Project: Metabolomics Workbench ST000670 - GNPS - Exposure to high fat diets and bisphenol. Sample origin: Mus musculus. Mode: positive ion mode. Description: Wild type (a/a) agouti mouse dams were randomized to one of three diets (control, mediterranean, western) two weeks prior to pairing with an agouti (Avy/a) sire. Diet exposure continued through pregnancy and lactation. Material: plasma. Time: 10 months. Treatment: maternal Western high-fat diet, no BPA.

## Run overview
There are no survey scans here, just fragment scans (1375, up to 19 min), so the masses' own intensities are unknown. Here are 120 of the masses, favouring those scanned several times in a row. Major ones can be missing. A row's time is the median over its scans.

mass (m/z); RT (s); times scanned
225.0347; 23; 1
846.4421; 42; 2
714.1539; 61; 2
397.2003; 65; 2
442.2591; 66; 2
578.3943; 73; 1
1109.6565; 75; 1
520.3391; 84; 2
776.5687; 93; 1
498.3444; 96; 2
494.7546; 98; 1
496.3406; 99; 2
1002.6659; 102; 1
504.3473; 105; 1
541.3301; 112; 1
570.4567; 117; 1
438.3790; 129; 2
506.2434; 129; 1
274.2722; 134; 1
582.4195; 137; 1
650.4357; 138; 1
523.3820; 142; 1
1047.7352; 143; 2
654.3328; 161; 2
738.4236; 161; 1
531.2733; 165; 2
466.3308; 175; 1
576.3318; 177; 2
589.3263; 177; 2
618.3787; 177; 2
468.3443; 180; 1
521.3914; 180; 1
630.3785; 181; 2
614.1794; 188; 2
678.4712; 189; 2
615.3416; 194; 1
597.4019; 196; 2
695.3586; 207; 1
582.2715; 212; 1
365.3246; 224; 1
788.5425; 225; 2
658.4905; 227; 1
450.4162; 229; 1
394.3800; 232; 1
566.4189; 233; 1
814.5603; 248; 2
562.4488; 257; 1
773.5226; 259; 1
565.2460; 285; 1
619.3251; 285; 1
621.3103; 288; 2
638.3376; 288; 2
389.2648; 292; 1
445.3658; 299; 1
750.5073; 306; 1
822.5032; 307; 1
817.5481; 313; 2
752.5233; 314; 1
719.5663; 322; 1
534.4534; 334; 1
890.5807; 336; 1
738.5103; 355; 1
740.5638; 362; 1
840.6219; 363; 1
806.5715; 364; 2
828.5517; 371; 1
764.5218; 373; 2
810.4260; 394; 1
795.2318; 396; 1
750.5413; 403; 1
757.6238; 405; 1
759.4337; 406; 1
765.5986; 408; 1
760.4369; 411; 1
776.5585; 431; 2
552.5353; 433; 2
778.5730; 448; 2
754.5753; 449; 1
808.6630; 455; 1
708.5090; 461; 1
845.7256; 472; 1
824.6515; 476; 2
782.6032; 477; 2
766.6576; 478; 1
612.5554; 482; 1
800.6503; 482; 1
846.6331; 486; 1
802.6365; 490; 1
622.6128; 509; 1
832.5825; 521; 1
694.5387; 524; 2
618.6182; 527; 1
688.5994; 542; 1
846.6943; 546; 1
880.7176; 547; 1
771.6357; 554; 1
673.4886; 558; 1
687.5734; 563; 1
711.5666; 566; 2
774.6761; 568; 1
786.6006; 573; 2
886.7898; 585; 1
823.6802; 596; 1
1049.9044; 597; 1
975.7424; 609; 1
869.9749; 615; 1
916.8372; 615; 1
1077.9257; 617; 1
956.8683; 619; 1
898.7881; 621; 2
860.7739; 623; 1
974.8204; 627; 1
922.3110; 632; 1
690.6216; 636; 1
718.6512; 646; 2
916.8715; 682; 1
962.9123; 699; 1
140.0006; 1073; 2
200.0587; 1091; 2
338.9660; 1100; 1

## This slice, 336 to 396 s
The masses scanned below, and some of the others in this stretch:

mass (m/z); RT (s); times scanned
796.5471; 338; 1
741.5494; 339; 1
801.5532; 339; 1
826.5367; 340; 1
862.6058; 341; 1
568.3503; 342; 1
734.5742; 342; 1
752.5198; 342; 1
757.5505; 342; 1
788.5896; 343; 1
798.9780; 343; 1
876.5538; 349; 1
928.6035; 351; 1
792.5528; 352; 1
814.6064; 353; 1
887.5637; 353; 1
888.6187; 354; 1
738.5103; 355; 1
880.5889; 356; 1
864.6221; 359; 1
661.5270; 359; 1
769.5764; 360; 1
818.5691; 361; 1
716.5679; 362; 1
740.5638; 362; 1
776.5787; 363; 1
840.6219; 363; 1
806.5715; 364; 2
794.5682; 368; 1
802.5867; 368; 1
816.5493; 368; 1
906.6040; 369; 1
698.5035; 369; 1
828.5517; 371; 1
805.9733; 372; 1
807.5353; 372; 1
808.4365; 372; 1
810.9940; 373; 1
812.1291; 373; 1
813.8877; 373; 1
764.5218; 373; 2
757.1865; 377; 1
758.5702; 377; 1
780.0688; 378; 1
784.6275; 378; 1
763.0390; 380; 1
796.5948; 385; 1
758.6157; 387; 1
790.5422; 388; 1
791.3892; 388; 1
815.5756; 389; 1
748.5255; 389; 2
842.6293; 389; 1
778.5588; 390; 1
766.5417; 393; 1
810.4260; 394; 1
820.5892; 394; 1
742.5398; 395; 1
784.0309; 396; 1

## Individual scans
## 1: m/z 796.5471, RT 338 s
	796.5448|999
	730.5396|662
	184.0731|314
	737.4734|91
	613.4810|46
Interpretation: Losses from the precursor: C3H9N to 737.4734. A weak lead: PC 34:2;O, C42H80NO9P, [M+Na]+. Another ion of the same compound would help confirm this.

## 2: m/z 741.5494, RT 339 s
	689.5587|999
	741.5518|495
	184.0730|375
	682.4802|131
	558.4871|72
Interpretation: Likely the lipid SM 34:1;O3 (C39H79N2O7P, [M+Na]+). This scan alone may not settle the call.

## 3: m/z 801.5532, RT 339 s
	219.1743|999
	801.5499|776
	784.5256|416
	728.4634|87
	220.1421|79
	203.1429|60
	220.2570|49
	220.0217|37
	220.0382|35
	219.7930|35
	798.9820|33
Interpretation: Losses from the precursor: NH3 to 784.5256. Assigned product ions: 784.5256 C48H70N3O6+, 728.4634 C44H62N3O6+, 219.1743 C15H23O+. Tentatively Irganox 3114, CC(C)(C)c1cc(Cn2c(=O)n(Cc3cc(C(C)(C)C)c(O)c(C(C)(C)C)c3)c(=O)n(Cc3cc(C(C)(C)C)c(O)c(C(C)(C)C)c3)c2=O)cc(C(C)(C)C)c1O (C48H69N3O6, [M+NH4]+). Likely class: Benzene and substituted derivatives.
Candidates for C48H69N3O6 [M+NH4]+, with the chance of each:
  Irganox 3114, CC(C)(C)c1cc(Cn2c(=O)n(Cc3cc(C(C)(C)C)c(O)c(C(C)(C)C)c3)c(=O)n(Cc3cc(C(C)(C)C)c(O)c(C(C)(C)C)c3)c2=O)cc(C(C)(C)C)c1O 66%
  other 34%

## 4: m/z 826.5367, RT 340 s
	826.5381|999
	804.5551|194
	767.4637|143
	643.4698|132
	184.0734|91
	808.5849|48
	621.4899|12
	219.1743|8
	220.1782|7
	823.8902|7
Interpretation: Losses from the precursor: C3H9N to 767.4637. Ion formula C46H78NNaO8P+; adduct and structure open. Likely class: Glycerophospholipids. This scan alone may not settle the call.

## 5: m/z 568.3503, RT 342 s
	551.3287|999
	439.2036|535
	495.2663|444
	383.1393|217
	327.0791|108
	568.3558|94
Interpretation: Assigned product ions: 551.3287 C34H48O4P+, 439.2036 C26H32O4P+. C34H51NO4P+; most likely C34H47O4P as [M+NH4]+. No structure assigned.
Candidates for C34H47O4P [M+NH4]+, with the chance of each:
  bis(2,4-ditert-butylphenyl) phenyl phosphate, CC(C)(C)c1ccc(OP(=O)(Oc2ccccc2)Oc2ccc(C(C)(C)C)cc2C(C)(C)C)c(C(C)(C)C)c1 22%
  CC(C)(C)c1ccc(OP(=O)(Oc2ccc(C(C)(C)C)cc2)Oc2ccc(C(C)(C)C)cc2C(C)(C)C)cc1 (in silico) 12%
  other 66%

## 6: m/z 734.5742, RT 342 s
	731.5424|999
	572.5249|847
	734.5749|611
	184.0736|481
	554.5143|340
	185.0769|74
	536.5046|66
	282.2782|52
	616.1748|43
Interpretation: Tentative formulas, best first: C47H76NO5+ 0.52. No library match.

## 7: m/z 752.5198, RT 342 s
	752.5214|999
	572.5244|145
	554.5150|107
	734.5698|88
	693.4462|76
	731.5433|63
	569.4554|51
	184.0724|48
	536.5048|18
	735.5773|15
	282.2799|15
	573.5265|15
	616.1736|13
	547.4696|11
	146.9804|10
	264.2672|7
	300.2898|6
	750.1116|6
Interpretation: Losses from the precursor: C3H9N to 693.4462. Peaks explained: 693.4462 C37H67NaO8P+, 554.5150 C34H68NO4+. Likely the lipid PC 32:2 (C40H76NO8P, [M+Na]+).

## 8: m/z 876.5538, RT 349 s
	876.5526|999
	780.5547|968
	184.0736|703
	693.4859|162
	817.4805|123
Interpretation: Losses from the precursor: C3H9N to 817.4805. Ion formula probably C50H80NNaO8P+.

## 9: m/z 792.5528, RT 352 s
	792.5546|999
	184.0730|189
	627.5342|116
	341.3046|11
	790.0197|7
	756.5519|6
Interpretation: Fragment formulas: 627.5342 C41H71O4+, 184.0730 C5H15NO4P+. Ion formula probably C45H79NO8P+. Likely class: Glycerophospholipids.

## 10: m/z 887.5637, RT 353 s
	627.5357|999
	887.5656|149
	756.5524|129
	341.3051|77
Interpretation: Assigned product ions: 627.5357 C41H71O4+, 341.3051 C21H41O3+. Likely the lipid PI 38:4 (C47H83O13P, [M+H]+).

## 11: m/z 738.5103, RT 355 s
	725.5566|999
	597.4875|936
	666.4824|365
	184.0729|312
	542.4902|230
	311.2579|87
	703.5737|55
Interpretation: Losses from the precursor: C2H8NO4P to 597.4875. Assigned ions: 666.4824 C38H69NO6P+, 542.4902 C36H64NO2+, 311.2579 C19H35O3+, 184.0729 C5H15NO4P+. Ion formula C41H73NO8P+; adduct and structure open. Likely class: Glycerophospholipids.

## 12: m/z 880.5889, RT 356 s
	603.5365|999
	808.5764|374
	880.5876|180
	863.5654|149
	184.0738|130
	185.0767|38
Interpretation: Losses from the precursor: NH3 to 863.5654. Ion formula probably C45H87NO13P+. This scan alone may not settle the call.

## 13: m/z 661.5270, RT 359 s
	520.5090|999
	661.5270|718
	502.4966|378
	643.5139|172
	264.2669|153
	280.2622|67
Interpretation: Losses from the precursor: H2O to 643.5139, C2H8NO4P to 520.5090. Assigned ions: 643.5139 C36H72N2O5P+, 520.5090 C34H66NO2+, 502.4966 C34H64NO+, 280.2622 C18H34NO+, 264.2669 C18H34N+. Likely the lipid PE-Cer 34:1;O2 (C36H73N2O6P, [M+H]+).

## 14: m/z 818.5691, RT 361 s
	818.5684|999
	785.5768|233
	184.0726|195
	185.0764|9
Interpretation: Ion formula probably C47H81NO8P+.

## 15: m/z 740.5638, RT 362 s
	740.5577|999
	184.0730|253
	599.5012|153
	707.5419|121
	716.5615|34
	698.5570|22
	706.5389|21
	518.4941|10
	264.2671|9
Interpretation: Ion formula probably C42H79NO7P+. This scan alone may not settle the call.

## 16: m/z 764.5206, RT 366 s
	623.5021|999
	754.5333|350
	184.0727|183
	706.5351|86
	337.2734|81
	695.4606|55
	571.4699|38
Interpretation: Ion formula C43H75NO8P+; adduct and structure open. Likely class: Glycerophospholipids.

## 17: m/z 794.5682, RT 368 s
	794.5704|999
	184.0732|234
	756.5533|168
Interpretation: Assigned ions: 756.5533 C42H79NO8P+, 184.0732 C5H15NO4P+. C45H81NO8P+; most likely C45H80NO8P as [M+H]+. No structure assigned. Likely class: Glycerophospholipids.

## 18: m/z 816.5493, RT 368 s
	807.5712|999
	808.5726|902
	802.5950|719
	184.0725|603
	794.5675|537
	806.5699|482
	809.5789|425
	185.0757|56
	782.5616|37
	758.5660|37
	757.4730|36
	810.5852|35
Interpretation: Comes out with scan 17, and the two masses fit one molecule, C45H80NO8P, as [M+H]+ there and [M+Na]+ here. The ion is then C45H80NNaO8P+.

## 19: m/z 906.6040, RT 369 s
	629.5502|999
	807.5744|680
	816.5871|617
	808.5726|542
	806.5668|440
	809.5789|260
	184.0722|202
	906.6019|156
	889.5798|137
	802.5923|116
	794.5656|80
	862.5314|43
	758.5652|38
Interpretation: Fragments: 807.5744 C43H84O11P+, 629.5502 C41H73O4+, 184.0722 C5H15NO4P+. Level 4: C47H89NO13P+.

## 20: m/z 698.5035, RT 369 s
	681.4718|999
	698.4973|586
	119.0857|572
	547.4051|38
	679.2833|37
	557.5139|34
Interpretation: Losses from the precursor: NH3 to 681.4718. Assigned ions: 681.4718 C42H65O7+, 119.0857 C9H11+. Ion formula probably C42H68NO7+.
Candidates for C42H64O7 [M+NH4]+, with the chance of each:
  CCCCCCCCCCCCCCCCCC(=O)OCC(O)C1OC(c2ccc(C)c(C)c2)OC2COC(c3ccc(C)c(C)c3)OC21 14%
  other 86%

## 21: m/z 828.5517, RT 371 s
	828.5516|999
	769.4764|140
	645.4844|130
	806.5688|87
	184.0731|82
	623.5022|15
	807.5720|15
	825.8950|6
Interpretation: Losses from the precursor: C3H9N to 769.4764. C46H80NNaO8P+; most likely C46H80NO8P as [M+Na]+. No structure assigned. Likely class: Glycerophospholipids.

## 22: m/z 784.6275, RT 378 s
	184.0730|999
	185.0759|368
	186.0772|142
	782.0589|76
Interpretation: C45H87NO7P+; most likely C45H86NO7P as [M+H]+. No structure assigned. This scan alone may not settle the call.

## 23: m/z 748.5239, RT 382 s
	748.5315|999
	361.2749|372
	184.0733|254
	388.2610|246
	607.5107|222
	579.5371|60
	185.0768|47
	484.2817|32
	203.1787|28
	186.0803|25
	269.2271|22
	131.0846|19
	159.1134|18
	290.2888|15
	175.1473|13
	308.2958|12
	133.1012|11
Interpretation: Fragments: 607.5107 C41H67O3+, 484.2817 C25H43NO6P+, 361.2749 C23H37O3+, 184.0733 C5H15NO4P+. Ion formula C43H75NO7P+; adduct and structure open. Likely class: Glycerophospholipids.

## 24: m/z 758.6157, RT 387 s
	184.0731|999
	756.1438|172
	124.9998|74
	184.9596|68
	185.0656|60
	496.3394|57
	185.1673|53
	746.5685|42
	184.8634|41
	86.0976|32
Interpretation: Assigned product ions: 184.0731 C5H15NO4P+, 124.9998 C2H6O4P+. C42H85N3O6P+; most likely C42H81N2O6P as [M+NH4]+. No structure assigned.

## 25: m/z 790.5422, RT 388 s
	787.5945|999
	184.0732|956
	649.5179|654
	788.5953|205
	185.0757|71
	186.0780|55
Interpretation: Losses from the precursor: C2H8NO4P to 649.5179. Ion formula C45H77NO8P+; adduct and structure open. Likely class: Glycerophospholipids.

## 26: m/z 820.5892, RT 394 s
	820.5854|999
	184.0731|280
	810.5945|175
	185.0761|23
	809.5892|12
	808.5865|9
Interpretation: Ion formula probably C47H83NO8P+.

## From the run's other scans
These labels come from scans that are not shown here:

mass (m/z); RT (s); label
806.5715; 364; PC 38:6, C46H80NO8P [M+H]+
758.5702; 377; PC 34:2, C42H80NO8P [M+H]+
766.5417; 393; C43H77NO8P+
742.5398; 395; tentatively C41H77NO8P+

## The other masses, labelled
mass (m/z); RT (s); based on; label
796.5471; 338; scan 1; tentatively PC 34:2;O, C42H80NO9P [M+Na]+
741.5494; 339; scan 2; likely SM 34:1;O3, C39H79N2O7P [M+Na]+
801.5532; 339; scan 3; tentatively Irganox 3114, C48H69N3O6 [M+NH4]+, usually a lab contaminant
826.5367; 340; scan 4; probably C46H78NNaO8P+
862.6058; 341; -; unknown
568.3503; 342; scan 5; probably C34H47O4P [M+NH4]+
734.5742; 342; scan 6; unknown
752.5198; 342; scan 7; likely PC 32:2, C40H76NO8P [M+Na]+
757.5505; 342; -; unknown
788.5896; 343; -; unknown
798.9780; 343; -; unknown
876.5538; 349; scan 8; tentatively C50H80NNaO8P+
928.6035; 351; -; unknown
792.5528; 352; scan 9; tentatively C45H79NO8P+
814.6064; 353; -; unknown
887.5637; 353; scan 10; likely PI 38:4, C47H83O13P [M+H]+
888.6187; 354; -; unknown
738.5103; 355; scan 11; C41H73NO8P+
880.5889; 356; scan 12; tentatively C45H87NO13P+
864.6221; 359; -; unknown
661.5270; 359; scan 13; likely PE-Cer 34:1;O2, C36H73N2O6P [M+H]+
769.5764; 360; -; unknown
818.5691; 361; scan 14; tentatively C47H81NO8P+
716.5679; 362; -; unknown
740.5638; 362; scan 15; tentatively C42H79NO7P+
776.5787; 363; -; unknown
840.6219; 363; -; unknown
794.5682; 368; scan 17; probably C45H80NO8P [M+H]+
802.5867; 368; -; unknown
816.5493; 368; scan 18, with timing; probably [M+Na]+ of the molecule that gives 794.5682 (C45H80NO8P)
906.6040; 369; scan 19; C47H89NO13P+
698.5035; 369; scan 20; tentatively C42H68NO7+
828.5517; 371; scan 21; probably C46H80NO8P [M+Na]+
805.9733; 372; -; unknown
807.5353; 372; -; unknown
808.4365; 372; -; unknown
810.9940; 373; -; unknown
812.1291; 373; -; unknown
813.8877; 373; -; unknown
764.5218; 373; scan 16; C43H75NO8P+
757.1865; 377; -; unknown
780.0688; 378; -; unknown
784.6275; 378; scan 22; probably C45H86NO7P [M+H]+
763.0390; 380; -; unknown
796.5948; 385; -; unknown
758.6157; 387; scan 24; probably C42H81N2O6P [M+NH4]+
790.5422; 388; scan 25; C45H77NO8P+
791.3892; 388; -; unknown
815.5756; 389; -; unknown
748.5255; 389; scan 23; C43H75NO7P+
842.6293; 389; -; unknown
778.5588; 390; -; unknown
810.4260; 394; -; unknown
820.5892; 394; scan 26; tentatively C47H83NO8P+
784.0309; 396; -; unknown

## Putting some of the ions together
- At 368 s, 2 masses probably come from one molecule, C45H80NO8P: 794.5682 [M+H]+ and 816.5493 [M+Na]+.